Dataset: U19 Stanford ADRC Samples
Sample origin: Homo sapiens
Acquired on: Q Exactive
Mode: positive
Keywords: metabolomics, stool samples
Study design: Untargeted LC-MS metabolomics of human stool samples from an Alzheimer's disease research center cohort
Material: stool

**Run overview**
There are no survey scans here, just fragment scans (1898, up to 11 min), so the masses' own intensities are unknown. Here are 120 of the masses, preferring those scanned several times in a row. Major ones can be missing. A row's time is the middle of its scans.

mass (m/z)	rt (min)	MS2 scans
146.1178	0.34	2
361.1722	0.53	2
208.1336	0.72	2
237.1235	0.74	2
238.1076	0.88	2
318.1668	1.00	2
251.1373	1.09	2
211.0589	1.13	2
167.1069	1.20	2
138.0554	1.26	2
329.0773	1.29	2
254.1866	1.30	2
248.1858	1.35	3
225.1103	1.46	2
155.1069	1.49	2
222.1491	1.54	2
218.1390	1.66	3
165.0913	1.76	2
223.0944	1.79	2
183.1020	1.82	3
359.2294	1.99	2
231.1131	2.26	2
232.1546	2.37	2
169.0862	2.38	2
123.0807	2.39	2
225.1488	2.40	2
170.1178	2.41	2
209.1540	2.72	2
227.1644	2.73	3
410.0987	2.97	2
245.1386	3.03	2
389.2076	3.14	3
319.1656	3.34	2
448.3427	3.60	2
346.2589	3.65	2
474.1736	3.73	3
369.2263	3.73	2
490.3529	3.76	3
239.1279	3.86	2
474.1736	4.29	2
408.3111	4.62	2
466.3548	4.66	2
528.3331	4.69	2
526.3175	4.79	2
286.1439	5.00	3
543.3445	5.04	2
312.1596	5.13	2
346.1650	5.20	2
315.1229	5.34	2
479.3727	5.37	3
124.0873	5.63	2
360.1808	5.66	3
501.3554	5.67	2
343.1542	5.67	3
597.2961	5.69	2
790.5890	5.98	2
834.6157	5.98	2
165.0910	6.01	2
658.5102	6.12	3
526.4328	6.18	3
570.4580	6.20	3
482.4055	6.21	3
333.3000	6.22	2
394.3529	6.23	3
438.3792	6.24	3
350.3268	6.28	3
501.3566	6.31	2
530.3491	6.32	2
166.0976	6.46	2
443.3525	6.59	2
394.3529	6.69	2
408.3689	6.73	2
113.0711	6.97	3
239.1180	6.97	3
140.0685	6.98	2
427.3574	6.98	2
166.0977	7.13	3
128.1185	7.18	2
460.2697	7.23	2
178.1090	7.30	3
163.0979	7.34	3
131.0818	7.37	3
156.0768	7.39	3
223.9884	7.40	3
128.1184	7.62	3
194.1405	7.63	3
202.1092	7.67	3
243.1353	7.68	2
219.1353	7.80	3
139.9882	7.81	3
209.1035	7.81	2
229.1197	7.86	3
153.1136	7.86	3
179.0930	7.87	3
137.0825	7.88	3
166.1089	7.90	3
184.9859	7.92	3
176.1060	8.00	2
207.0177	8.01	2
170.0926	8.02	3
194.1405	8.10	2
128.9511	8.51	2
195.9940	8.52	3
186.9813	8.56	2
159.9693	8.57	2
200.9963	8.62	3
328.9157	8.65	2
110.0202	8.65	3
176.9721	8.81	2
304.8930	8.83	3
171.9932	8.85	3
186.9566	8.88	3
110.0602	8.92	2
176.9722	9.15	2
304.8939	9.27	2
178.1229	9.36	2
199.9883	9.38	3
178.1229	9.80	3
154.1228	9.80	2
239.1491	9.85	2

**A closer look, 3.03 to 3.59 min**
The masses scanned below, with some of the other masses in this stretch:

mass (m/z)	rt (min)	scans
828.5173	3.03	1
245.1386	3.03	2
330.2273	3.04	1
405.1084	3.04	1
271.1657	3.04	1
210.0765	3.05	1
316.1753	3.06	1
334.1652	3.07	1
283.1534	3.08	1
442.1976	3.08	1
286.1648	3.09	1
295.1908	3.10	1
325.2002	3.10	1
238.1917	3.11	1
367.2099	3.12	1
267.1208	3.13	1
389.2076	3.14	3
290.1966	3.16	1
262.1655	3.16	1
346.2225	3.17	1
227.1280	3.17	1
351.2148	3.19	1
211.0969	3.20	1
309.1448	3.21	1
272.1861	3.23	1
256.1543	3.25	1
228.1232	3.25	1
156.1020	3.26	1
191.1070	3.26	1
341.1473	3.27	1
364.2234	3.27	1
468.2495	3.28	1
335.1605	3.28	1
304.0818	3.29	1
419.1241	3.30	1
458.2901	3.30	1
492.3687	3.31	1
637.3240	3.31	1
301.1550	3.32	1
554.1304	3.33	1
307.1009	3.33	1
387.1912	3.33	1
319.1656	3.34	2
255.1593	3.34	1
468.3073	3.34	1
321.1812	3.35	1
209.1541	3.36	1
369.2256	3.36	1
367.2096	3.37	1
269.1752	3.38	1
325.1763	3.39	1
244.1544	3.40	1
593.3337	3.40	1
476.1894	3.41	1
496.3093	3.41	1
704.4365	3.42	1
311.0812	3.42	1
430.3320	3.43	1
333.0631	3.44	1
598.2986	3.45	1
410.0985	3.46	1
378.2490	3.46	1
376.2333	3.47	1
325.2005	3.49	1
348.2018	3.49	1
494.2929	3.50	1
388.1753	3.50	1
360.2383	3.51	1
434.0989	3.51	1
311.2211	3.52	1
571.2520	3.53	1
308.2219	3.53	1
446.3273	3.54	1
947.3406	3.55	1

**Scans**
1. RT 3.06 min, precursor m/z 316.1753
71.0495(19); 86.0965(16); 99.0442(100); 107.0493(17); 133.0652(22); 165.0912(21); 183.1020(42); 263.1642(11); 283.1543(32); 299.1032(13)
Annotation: C15H26NO6+; most likely C15H22O6 as [M+NH4]+. No structure assigned. Confidence 0.98.
Peak formulas, by exact mass: 71.0495 = C4H7O+; 99.0442 = C5H7O2+; 107.0493 = C7H7O+; 133.0652 = C9H9O+; 165.0912 = C10H13O2+; 183.1020 = C10H15O3+

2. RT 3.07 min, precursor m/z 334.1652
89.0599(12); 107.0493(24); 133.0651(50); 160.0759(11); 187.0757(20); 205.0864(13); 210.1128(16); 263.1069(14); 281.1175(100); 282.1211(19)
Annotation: C18H24NO5+; most likely C18H20O5 as [M+NH4]+. No structure assigned. Confidence 0.93.
Peak formulas, by exact mass: 107.0493 = C7H7O+; 133.0651 = C9H9O+; 160.0759 = C10H10NO+; 187.0757 = C12H11O2+; 205.0864 = C12H13O3+; 210.1128 = C11H16NO3+; 263.1069 = C18H15O2+; 281.1175 = C18H17O3+ loss of 2 H2O + NH3

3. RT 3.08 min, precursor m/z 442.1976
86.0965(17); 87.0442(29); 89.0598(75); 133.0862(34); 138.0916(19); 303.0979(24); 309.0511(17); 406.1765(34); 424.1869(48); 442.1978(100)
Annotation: Best ion formula, uncertain: C23H28N3O6+. A better scan would help confirm this. Confidence 0.79.
Peak formulas, by exact mass: 86.0965 = C5H12N+; 87.0442 = C4H7O2+; 138.0916 = C8H12NO+; 303.0979 = C15H15N2O5+; 406.1765 = C23H24N3O4+ loss of 2 H2O; 424.1869 = C23H26N3O5+ loss of H2O; 442.1978 = precursor

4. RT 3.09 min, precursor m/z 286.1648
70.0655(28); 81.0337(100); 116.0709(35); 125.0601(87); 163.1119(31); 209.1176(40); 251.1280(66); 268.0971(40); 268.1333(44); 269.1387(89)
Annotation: The ion is C14H24NO5+. Confidence 0.96.
Peak formulas, by exact mass: 81.0337 = C5H5O+; 125.0601 = C7H9O2+; 163.1119 = C11H15O+; 209.1176 = C12H17O3+ loss of C2H7NO2; 251.1280 = C14H19O4+ loss of H2O + NH3; 269.1387 = C14H21O5+ loss of NH3

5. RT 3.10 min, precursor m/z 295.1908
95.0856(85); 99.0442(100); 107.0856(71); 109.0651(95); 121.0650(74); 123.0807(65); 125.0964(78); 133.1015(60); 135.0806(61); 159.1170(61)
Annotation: Precursor ion composition C17H27O4+; no structure assigned.
Peak formulas, by exact mass: 95.0856 = C7H11+; 99.0442 = C5H7O2+; 107.0856 = C8H11+; 109.0651 = C7H9O+; 121.0650 = C8H9O+; 123.0807 = C8H11O+; 125.0964 = C8H13O+; 133.1015 = C10H13+; 135.0806 = C9H11O+; 159.1170 = C12H15+

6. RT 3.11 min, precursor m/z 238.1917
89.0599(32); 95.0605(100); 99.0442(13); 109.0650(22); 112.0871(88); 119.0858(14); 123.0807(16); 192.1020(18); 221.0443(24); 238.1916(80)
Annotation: [M+H]+ of C13H23N3O; a weak lead is histamine-C8:0, CCCCCCCC(=O)NCCc1ncc[nH]1 or something close to it. Confidence 0.51.
Peak formulas, by exact mass: 95.0605 = C5H7N2+; 109.0650 = C7H9O+; 112.0871 = C5H10N3+; 119.0858 = C9H11+; 123.0807 = C8H11O+; 238.1916 = precursor

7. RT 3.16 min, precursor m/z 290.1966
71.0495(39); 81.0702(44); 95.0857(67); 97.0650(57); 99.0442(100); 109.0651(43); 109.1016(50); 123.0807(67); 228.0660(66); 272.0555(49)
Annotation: The ion is C14H28NO5+. Confidence 0.95.
Peak formulas, by exact mass: 71.0495 = C4H7O+; 81.0702 = C6H9+; 95.0857 = C7H11+; 97.0650 = C6H9O+; 99.0442 = C5H7O2+; 109.0651 = C7H9O+; 109.1016 = C8H13+; 123.0807 = C8H11O+

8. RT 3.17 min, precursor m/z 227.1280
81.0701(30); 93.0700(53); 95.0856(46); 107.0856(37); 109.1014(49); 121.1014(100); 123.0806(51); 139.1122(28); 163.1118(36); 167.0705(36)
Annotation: The ion is C12H19O4+. Confidence 1.00.
Peak formulas, by exact mass: 81.0701 = C6H9+; 93.0700 = C7H9+; 95.0856 = C7H11+; 107.0856 = C8H11+; 109.1014 = C8H13+; 121.1014 = C9H13+; 123.0806 = C8H11O+; 139.1122 = C9H15O+ loss of C3H4O3; 163.1118 = C11H15O+ loss of CH2O2 + H2O; 167.0705 = C9H11O3+ loss of C3H8O

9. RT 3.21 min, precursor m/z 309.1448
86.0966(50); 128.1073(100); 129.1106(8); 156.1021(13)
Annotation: Candidate ion formulas, none certain: C15H21N2O5+, score 0.88. If right, neutral C15H20N2O5, [M+H]+. Assuming C15H21N2O5+: peaks explained: 156.1021 C8H14NO2+, 128.1073 C7H14NO+, 86.0966 C5H12N+. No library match.

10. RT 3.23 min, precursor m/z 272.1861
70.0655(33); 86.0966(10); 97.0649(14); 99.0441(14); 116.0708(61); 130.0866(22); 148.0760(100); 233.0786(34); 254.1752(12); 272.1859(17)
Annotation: The ion is C14H26NO4+. Confidence 0.99. Class: Carboxylic acids and derivatives.
Peak formulas, by exact mass: 70.0655 = C4H8N+; 86.0966 = C5H12N+; 97.0649 = C6H9O+; 99.0441 = C5H7O2+; 116.0708 = C5H10NO2+; 130.0866 = C6H12NO2+; 148.0760 = C9H10NO+; 254.1752 = C14H24NO3+ loss of H2O; 272.1859 = precursor

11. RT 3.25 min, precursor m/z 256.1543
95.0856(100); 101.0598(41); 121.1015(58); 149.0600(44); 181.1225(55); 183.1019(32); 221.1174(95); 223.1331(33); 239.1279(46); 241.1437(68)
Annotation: The ion is C13H22NO4+. Confidence 0.99.
Peak formulas, by exact mass: 95.0856 = C7H11+; 101.0598 = C5H9O2+; 121.1015 = C9H13+; 181.1225 = C11H17O2+ loss of C2H5NO2; 183.1019 = C10H15O3+ loss of C3H7NO; 221.1174 = C13H17O3+ loss of H2O + NH3; 239.1279 = C13H19O4+ loss of NH3

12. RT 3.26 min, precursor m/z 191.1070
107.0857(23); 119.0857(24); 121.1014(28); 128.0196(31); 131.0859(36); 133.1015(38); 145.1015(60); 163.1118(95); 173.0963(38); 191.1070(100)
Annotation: The ion is C12H15O2+. Confidence 1.00.
Peak formulas, by exact mass: 107.0857 = C8H11+ loss of C4H4O2; 119.0857 = C9H11+ loss of C3H4O2; 121.1014 = C9H13+ loss of C3H2O2; 131.0859 = C10H11+ loss of C2H4O2; 133.1015 = C10H13+ loss of C2H2O2; 145.1015 = C11H13+ loss of CH2O2; 163.1118 = C11H15O+ loss of CO; 173.0963 = C12H13O+ loss of H2O; 191.1070 = precursor

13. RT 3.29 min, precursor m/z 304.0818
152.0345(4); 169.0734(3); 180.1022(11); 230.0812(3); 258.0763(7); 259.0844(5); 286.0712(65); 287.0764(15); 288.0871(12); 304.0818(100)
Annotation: C15H14NO6+; most likely C15H13NO6 as [M+H]+. No structure assigned. Confidence 0.74.
Peak formulas, by exact mass: 152.0345 = C7H6NO3+; 230.0812 = C13H12NO3+ loss of C2H2O3; 258.0763 = C14H12NO4+ loss of CH2O2; 286.0712 = C15H12NO5+ loss of H2O; 304.0818 = precursor

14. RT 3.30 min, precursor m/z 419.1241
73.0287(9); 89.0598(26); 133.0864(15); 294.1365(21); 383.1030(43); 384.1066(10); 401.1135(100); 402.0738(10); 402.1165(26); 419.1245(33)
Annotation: Best ion formula, uncertain: C23H19N2O6+. Confidence 0.61.
Peak formulas, by exact mass: 73.0287 = C3H5O2+; 383.1030 = C23H15N2O4+ loss of 2 H2O; 401.1135 = C23H17N2O5+ loss of H2O; 419.1245 = precursor

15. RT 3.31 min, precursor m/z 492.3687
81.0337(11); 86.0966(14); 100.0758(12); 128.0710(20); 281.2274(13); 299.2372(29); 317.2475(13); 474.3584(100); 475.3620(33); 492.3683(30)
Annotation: The ion is C29H50NO5+. Confidence 0.96.
Peak formulas, by exact mass: 81.0337 = C5H5O+; 86.0966 = C5H12N+; 100.0758 = C5H10NO+; 128.0710 = C6H10NO2+; 299.2372 = C21H31O+; 317.2475 = C21H33O2+; 474.3584 = C29H48NO4+ loss of H2O; 492.3683 = precursor

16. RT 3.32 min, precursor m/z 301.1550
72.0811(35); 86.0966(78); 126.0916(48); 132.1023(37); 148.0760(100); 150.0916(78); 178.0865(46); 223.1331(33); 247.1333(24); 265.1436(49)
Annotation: Best ion formula, uncertain: C17H21N2O3+. This ion alone may not settle the call. Confidence 0.70.
Peak formulas, by exact mass: 72.0811 = C4H10N+; 86.0966 = C5H12N+; 126.0916 = C7H12NO+; 132.1023 = C6H14NO2+; 148.0760 = C9H10NO+; 150.0916 = C9H12NO+; 178.0865 = C10H12NO2+; 223.1331 = C13H19O3+ loss of C4H2N2; 247.1333 = C15H19O3+ loss of C2H2N2

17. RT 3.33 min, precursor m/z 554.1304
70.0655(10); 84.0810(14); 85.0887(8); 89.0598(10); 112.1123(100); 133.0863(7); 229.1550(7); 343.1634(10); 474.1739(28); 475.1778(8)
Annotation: C28H28NO7S2+; most likely C28H27NO7S2 as [M+H]+. No structure assigned. Confidence 0.83. Class: Organooxygen compounds.
Peak formulas, by exact mass: 70.0655 = C4H8N+; 84.0810 = C5H10N+; 112.1123 = C7H14N+; 474.1739 = C28H28NO4S+ loss of SO3
Ranked candidates for C28H27NO7S2 [M+H]+: O=C(c1ccc(OCCN2CCCCC2)cc1)c1c(OS(=O)(=O)O)ccc2cc(-c3ccc(O)cc3)sc12 (in silico): 0.05; O=C(c1ccc(OCCN2CCCCC2)cc1)c1c(-c2ccc(O)cc2)sc2cc(OS(=O)(=O)O)ccc12 (in silico): 0.05; O=C(c1ccc(OCCN2CCCCC2)cc1)c1c(-c2ccc(OS(=O)(=O)O)cc2)sc2cc(O)ccc12 (in silico): 0.05; something else: 0.85

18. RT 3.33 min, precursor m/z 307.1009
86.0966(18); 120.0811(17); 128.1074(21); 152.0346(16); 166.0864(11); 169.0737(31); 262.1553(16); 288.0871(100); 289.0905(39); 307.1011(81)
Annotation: Fragments with one fitting formula: 128.1074 C7H14NO+, 86.0966 C5H12N+. No formula scored well. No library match.

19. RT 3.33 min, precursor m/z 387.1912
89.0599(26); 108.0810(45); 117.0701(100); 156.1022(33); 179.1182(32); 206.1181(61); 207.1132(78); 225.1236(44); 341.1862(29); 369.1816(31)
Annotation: C21H27N2O5+; most likely C21H26N2O5 as [M+H]+. No structure assigned. Confidence 0.90. Class: Carboxylic acids and derivatives.
Peak formulas, by exact mass: 108.0810 = C7H10N+; 117.0701 = C9H9+; 156.1022 = C8H14NO2+; 179.1182 = C10H15N2O+; 206.1181 = C12H16NO2+; 207.1132 = C11H15N2O2+; 225.1236 = C11H17N2O3+; 341.1862 = C20H25N2O3+ loss of CH2O2; 369.1816 = C21H25N2O4+ loss of H2O

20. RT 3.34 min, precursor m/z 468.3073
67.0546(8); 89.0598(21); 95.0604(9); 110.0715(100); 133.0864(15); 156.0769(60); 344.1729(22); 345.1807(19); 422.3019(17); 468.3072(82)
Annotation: C24H42N3O6+; most likely C24H41N3O6 as [M+H]+. No structure assigned. Confidence 0.91.
Peak formulas, by exact mass: 67.0546 = C5H7+; 95.0604 = C5H7N2+; 110.0715 = C5H8N3+; 156.0769 = C6H10N3O2+; 422.3019 = C23H40N3O4+ loss of CH2O2; 468.3072 = precursor

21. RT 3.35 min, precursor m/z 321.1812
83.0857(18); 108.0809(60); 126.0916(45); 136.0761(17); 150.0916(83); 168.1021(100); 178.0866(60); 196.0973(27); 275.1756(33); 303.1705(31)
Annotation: The ion is C17H25N2O4+. Confidence 1.00.
Peak formulas, by exact mass: 83.0857 = C6H11+; 108.0809 = C7H10N+; 126.0916 = C7H12NO+; 136.0761 = C8H10NO+; 150.0916 = C9H12NO+; 168.1021 = C9H14NO2+; 178.0866 = C10H12NO2+; 196.0973 = C10H14NO3+; 275.1756 = C16H23N2O2+ loss of CH2O2; 303.1705 = C17H23N2O3+ loss of H2O

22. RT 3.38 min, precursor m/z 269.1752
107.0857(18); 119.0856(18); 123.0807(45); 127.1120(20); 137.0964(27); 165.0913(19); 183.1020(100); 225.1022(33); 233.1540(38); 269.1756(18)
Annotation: The ion is C15H25O4+. Confidence 1.00.
Peak formulas, by exact mass: 107.0857 = C8H11+; 119.0856 = C9H11+; 123.0807 = C8H11O+; 127.1120 = C8H15O+; 137.0964 = C9H13O+; 165.0913 = C10H13O2+; 183.1020 = C10H15O3+ loss of C5H10O; 233.1540 = C15H21O2+ loss of 2 H2O; 269.1756 = precursor

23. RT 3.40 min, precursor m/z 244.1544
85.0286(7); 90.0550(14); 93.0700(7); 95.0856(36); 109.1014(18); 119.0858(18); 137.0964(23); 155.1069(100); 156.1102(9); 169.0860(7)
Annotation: The ion is C12H22NO4+. Confidence 1.00.
Peak formulas, by exact mass: 85.0286 = C4H5O2+; 90.0550 = C3H8NO2+; 93.0700 = C7H9+; 95.0856 = C7H11+; 109.1014 = C8H13+; 119.0858 = C9H11+; 137.0964 = C9H13O+; 155.1069 = C9H15O2+ loss of C3H7NO2; 169.0860 = C9H13O3+ loss of C3H9NO

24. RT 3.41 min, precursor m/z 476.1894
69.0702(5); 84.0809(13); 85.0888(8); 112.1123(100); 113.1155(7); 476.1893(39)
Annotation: C28H30NO4S+; most likely C28H29NO4S as [M+H]+. No structure assigned. Confidence 0.90.
Peak formulas, by exact mass: 69.0702 = C5H9+; 84.0809 = C5H10N+; 112.1123 = C7H14N+; 476.1893 = precursor
Ranked candidates for C28H29NO4S [M+H]+: Oc1ccc(-c2sc3cc(O)ccc3c2C(O)c2ccc(OCCN3CCCCC3)cc2)cc1 (in silico): 0.17; Arzoxifene, COc1ccc(-c2sc3cc(O)ccc3c2Oc2ccc(OCCN3CCCCC3)cc2)cc1: 0.11; something else: 0.72

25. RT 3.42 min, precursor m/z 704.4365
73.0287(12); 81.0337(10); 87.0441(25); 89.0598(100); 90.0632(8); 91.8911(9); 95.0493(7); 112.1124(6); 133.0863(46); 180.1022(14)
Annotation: Fragments with one fitting formula: 133.0863 C6H13O3+, 112.1124 C7H14N+, 95.0493 C6H7O+, 89.0598 C4H9O2+, 87.0441 C4H7O2+, 81.0337 C5H5O+, 73.0287 C3H5O2+. Candidate ion formulas, none certain: C39H62NO10+, score 0.35. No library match.

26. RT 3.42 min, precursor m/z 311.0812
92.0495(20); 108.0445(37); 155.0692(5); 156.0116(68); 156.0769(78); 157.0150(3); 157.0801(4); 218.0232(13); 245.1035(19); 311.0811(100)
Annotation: C12H14N4O4S, seen as [M+H]+. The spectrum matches Sulfadimethoxine, COc1cc(NS(=O)(=O)c2ccc(N)cc2)nc(OC)n1 (MSI level 2). The spectrum does not separate it from Sulfadoxine (COc1ncnc(NS(=O)(=O)c2ccc(N)cc2)c1OC). Belongs to Benzene and substituted derivatives.
Peak formulas, by exact mass: 92.0495 = C6H6N+; 108.0445 = C6H6NO+; 156.0116 = C6H6NO2S+; 156.0769 = C6H10N3O2+; 218.0232 = C6H8N3O4S+ loss of C6H7N; 245.1035 = C12H13N4O2+ loss of H2O2S; 311.0811 = precursor

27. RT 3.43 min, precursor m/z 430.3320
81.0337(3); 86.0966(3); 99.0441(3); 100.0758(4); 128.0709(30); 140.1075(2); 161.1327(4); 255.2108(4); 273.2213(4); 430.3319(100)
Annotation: The ion is C27H44NO3+. Confidence 1.00.
Peak formulas, by exact mass: 81.0337 = C5H5O+; 86.0966 = C5H12N+; 99.0441 = C5H7O2+; 100.0758 = C5H10NO+; 128.0709 = C6H10NO2+; 140.1075 = C8H14NO+; 161.1327 = C12H17+; 255.2108 = C19H27+; 273.2213 = C19H29O+; 430.3319 = precursor

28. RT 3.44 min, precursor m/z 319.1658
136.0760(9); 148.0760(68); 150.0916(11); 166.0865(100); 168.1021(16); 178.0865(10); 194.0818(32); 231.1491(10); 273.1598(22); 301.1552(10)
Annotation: C17H23N2O4+; most likely C17H22N2O4 as [M+H]+. No structure assigned. Confidence 0.79.
Peak formulas, by exact mass: 136.0760 = C8H10NO+; 148.0760 = C9H10NO+; 150.0916 = C9H12NO+; 166.0865 = C9H12NO2+; 168.1021 = C9H14NO2+; 178.0865 = C10H12NO2+; 194.0818 = C10H12NO3+; 231.1491 = C14H19N2O+ loss of C3H4O3; 273.1598 = C16H21N2O2+ loss of CH2O2; 301.1552 = C17H21N2O3+ loss of H2O

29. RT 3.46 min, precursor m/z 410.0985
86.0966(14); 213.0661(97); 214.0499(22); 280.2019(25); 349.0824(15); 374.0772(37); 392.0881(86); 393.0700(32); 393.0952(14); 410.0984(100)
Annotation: Best ion formula, uncertain: C20H16N3O7+. Confidence 0.57.
Peak formulas, by exact mass: 213.0661 = C12H9N2O2+; 214.0499 = C12H8NO3+; 349.0824 = C19H13N2O5+ loss of CH3NO2; 374.0772 = C20H12N3O5+ loss of 2 H2O; 392.0881 = C20H14N3O6+ loss of H2O; 393.0952 = C20H15N3O6+•; 410.0984 = precursor

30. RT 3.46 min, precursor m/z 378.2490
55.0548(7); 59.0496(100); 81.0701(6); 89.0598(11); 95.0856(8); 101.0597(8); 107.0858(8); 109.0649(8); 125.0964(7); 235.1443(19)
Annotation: C18H36NO7+; most likely C18H32O7 as [M+NH4]+. No structure assigned. Confidence 0.96.
Peak formulas, by exact mass: 55.0548 = C4H7+; 59.0496 = C3H7O+; 81.0701 = C6H9+; 89.0598 = C4H9O2+; 95.0856 = C7H11+; 101.0597 = C5H9O2+; 107.0858 = C8H11+; 109.0649 = C7H9O+; 125.0964 = C8H13O+

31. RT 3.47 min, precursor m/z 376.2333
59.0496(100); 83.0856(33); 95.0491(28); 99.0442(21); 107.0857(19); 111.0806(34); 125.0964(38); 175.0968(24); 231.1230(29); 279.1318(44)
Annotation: The ion is C18H34NO7+. Confidence 1.00.
Peak formulas, by exact mass: 59.0496 = C3H7O+; 83.0856 = C6H11+; 95.0491 = C6H7O+; 99.0442 = C5H7O2+; 107.0857 = C8H11+; 111.0806 = C7H11O+; 125.0964 = C8H13O+; 175.0968 = C8H15O4+; 231.1230 = C11H19O5+

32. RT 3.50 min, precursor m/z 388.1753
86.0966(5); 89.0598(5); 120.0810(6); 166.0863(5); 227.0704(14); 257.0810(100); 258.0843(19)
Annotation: C21H26NO6+; most likely C21H22O6 as [M+NH4]+. No structure assigned. Confidence 0.79.
Peak formulas, by exact mass: 166.0863 = C9H12NO2+; 227.0704 = C14H11O3+; 257.0810 = C15H13O4+

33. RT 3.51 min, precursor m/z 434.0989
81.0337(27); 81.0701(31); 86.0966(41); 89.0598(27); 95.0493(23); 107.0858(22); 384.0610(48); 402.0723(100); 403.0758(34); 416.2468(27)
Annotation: Neutral losses: CH4O to 402.0723. Candidate ion formulas, none certain: C22H16N3O7+, score 0.56. If right, neutral C22H15N3O7, [M+H]+. Assuming C22H16N3O7+: peaks explained: 402.0723 C21H12N3O6+, 95.0493 C6H7O+, 81.0337 C5H5O+. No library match.

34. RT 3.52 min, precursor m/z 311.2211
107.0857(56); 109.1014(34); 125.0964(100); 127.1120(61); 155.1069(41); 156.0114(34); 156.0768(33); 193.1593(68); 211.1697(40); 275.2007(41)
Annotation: The ion is C18H31O4+. Confidence 1.00.
Peak formulas, by exact mass: 107.0857 = C8H11+; 109.1014 = C8H13+; 125.0964 = C8H13O+; 127.1120 = C8H15O+; 155.1069 = C9H15O2+; 193.1593 = C13H21O+; 211.1697 = C13H23O2+; 275.2007 = C18H27O2+ loss of 2 H2O

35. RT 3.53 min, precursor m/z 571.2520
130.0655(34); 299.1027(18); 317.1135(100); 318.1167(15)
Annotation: Fragments with one fitting formula: 130.0655 C9H8N+. Candidate ion formulas, none certain: C26H39N2O12+, score 0.08. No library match.

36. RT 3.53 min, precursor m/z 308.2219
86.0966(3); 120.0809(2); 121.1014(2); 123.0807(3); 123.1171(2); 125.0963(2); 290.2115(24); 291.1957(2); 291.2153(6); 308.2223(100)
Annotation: The ion is C18H30NO3+. Confidence 1.00.
Peak formulas, by exact mass: 86.0966 = C5H12N+; 120.0809 = C8H10N+; 121.1014 = C9H13+; 123.0807 = C8H11O+; 123.1171 = C9H15+; 125.0963 = C8H13O+; 290.2115 = C18H28NO2+ loss of H2O; 291.1957 = C18H27O3+ loss of NH3; 308.2223 = precursor

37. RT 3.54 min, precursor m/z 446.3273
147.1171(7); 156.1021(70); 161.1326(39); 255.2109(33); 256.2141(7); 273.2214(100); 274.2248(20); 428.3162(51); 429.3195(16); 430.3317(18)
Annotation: The ion is C27H44NO4+. Confidence 1.00. Class: Steroids and steroid derivatives.
Peak formulas, by exact mass: 147.1171 = C11H15+; 156.1021 = C8H14NO2+; 161.1326 = C12H17+; 255.2109 = C19H27+; 273.2214 = C19H29O+; 428.3162 = C27H42NO3+ loss of H2O

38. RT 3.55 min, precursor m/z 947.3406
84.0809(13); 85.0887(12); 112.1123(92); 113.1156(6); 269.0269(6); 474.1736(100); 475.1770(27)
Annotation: Likely raloxifene, O=C(c1ccc(OCCN2CCCCC2)cc1)c1c(-c2ccc(O)cc2)sc2cc(O)ccc12 (C28H27NO4S, [2M+H]+). This ion alone may not settle the call. Confidence 0.73.
Peak formulas, by exact mass: 84.0809 = C5H10N+ tetrahydropyridinium (piperidine type); 112.1123 = C7H14N+; 474.1736 = C28H28NO4S+

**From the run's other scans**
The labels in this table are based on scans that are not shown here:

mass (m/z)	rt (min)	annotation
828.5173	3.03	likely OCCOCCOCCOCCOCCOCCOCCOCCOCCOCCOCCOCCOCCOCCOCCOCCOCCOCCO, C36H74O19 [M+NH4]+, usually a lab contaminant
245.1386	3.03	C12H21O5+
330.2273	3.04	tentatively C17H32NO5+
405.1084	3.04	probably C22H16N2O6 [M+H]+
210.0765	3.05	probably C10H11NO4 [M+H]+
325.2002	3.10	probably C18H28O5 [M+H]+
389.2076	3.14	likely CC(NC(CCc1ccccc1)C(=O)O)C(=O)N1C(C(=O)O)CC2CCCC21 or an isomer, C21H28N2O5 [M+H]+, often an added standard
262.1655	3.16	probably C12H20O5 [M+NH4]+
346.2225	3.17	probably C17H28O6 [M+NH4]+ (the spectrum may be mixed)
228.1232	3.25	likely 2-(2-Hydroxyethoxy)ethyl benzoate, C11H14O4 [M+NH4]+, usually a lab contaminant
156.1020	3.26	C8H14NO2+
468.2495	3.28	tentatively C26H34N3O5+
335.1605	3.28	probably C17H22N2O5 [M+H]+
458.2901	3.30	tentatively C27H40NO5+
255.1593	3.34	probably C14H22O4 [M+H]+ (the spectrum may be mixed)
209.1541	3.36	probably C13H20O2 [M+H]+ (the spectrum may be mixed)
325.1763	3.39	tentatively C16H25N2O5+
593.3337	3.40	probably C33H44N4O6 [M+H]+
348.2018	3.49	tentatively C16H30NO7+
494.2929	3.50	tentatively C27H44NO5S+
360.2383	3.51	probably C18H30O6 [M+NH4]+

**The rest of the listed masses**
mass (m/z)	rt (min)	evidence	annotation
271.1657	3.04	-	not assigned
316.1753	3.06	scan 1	probably C15H22O6 [M+NH4]+
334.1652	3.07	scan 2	probably C18H20O5 [M+NH4]+
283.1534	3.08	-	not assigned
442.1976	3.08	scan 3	tentatively C23H28N3O6+
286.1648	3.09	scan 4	C14H24NO5+
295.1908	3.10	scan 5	C17H27O4+
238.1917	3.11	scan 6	tentatively histamine-C8:0 or an isomer, C13H23N3O [M+H]+
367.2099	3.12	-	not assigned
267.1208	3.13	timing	probably [M+Na]+ of the molecule that gives 262.1655 (C12H20O5)
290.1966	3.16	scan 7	C14H28NO5+
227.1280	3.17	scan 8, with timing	probably [M+H-H2O]+ of the molecule that gives 262.1655 (C12H20O5)
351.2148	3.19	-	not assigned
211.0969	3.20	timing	probably [M+H]+ of the molecule that gives 228.1232 (likely 2-(2-Hydroxyethoxy)ethyl benzoate), usually a lab contaminant
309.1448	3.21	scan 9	not assigned
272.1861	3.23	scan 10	C14H26NO4+
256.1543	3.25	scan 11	C13H22NO4+
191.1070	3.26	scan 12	C12H15O2+
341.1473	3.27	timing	probably [M+Na]+ of the molecule that gives 319.1656 (C17H22N2O4)
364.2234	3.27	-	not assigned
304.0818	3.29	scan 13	probably C15H13NO6 [M+H]+
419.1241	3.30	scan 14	tentatively C23H19N2O6+
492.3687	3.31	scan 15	C29H50NO5+
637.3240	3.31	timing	probably [2M+H]+ of the molecule that gives 319.1656 (C17H22N2O4)
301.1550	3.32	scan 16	tentatively C17H21N2O3+
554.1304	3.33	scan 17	probably C28H27NO7S2 [M+H]+
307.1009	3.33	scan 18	not assigned
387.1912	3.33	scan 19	probably C21H26N2O5 [M+H]+
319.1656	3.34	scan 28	probably C17H22N2O4 [M+H]+
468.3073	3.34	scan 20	probably C24H41N3O6 [M+H]+
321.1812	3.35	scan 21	C17H25N2O4+
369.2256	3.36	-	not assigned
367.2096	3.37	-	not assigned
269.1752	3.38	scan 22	C15H25O4+
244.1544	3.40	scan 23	C12H22NO4+
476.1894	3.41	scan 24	probably C28H29NO4S [M+H]+
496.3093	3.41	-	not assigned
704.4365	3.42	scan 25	not assigned
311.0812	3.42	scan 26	putatively Sulfadimethoxine or an isomer, C12H14N4O4S [M+H]+, often an added standard
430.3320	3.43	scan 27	C27H44NO3+
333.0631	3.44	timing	probably [M+Na]+ of the molecule that gives 311.0812 (putatively Sulfadimethoxine or an isomer), often an added standard
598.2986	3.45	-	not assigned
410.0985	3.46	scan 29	tentatively C20H16N3O7+
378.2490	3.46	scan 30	probably C18H32O7 [M+NH4]+
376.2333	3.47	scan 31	C18H34NO7+
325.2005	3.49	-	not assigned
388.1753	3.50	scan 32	probably C21H22O6 [M+NH4]+
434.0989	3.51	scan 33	not assigned
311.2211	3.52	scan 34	C18H31O4+
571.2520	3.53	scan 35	not assigned
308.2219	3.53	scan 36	C18H30NO3+
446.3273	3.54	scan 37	C27H44NO4+
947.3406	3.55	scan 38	likely raloxifene, C28H27NO4S [2M+H]+

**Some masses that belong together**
- At 3.16 min, 3 masses probably come from one molecule, C12H20O5: 262.1655 [M+NH4]+, 267.1208 [M+Na]+ and 227.1280 [M+H-H2O]+.
- At 3.25 min, 2 masses probably come from one molecule, likely 2-(2-Hydroxyethoxy)ethyl benzoate (C11H14O4), usually a lab contaminant: 228.1232 [M+NH4]+ and 211.0969 [M+H]+.
- At 3.34 min, 3 masses probably come from one molecule, C17H22N2O4: 319.1656 [M+H]+, 341.1473 [M+Na]+ and 637.3240 [2M+H]+.
- At 3.42 min, 2 masses probably come from one molecule, putatively Sulfadimethoxine or an isomer (C12H14N4O4S), often an added standard: 311.0812 [M+H]+ and 333.0631 [M+Na]+.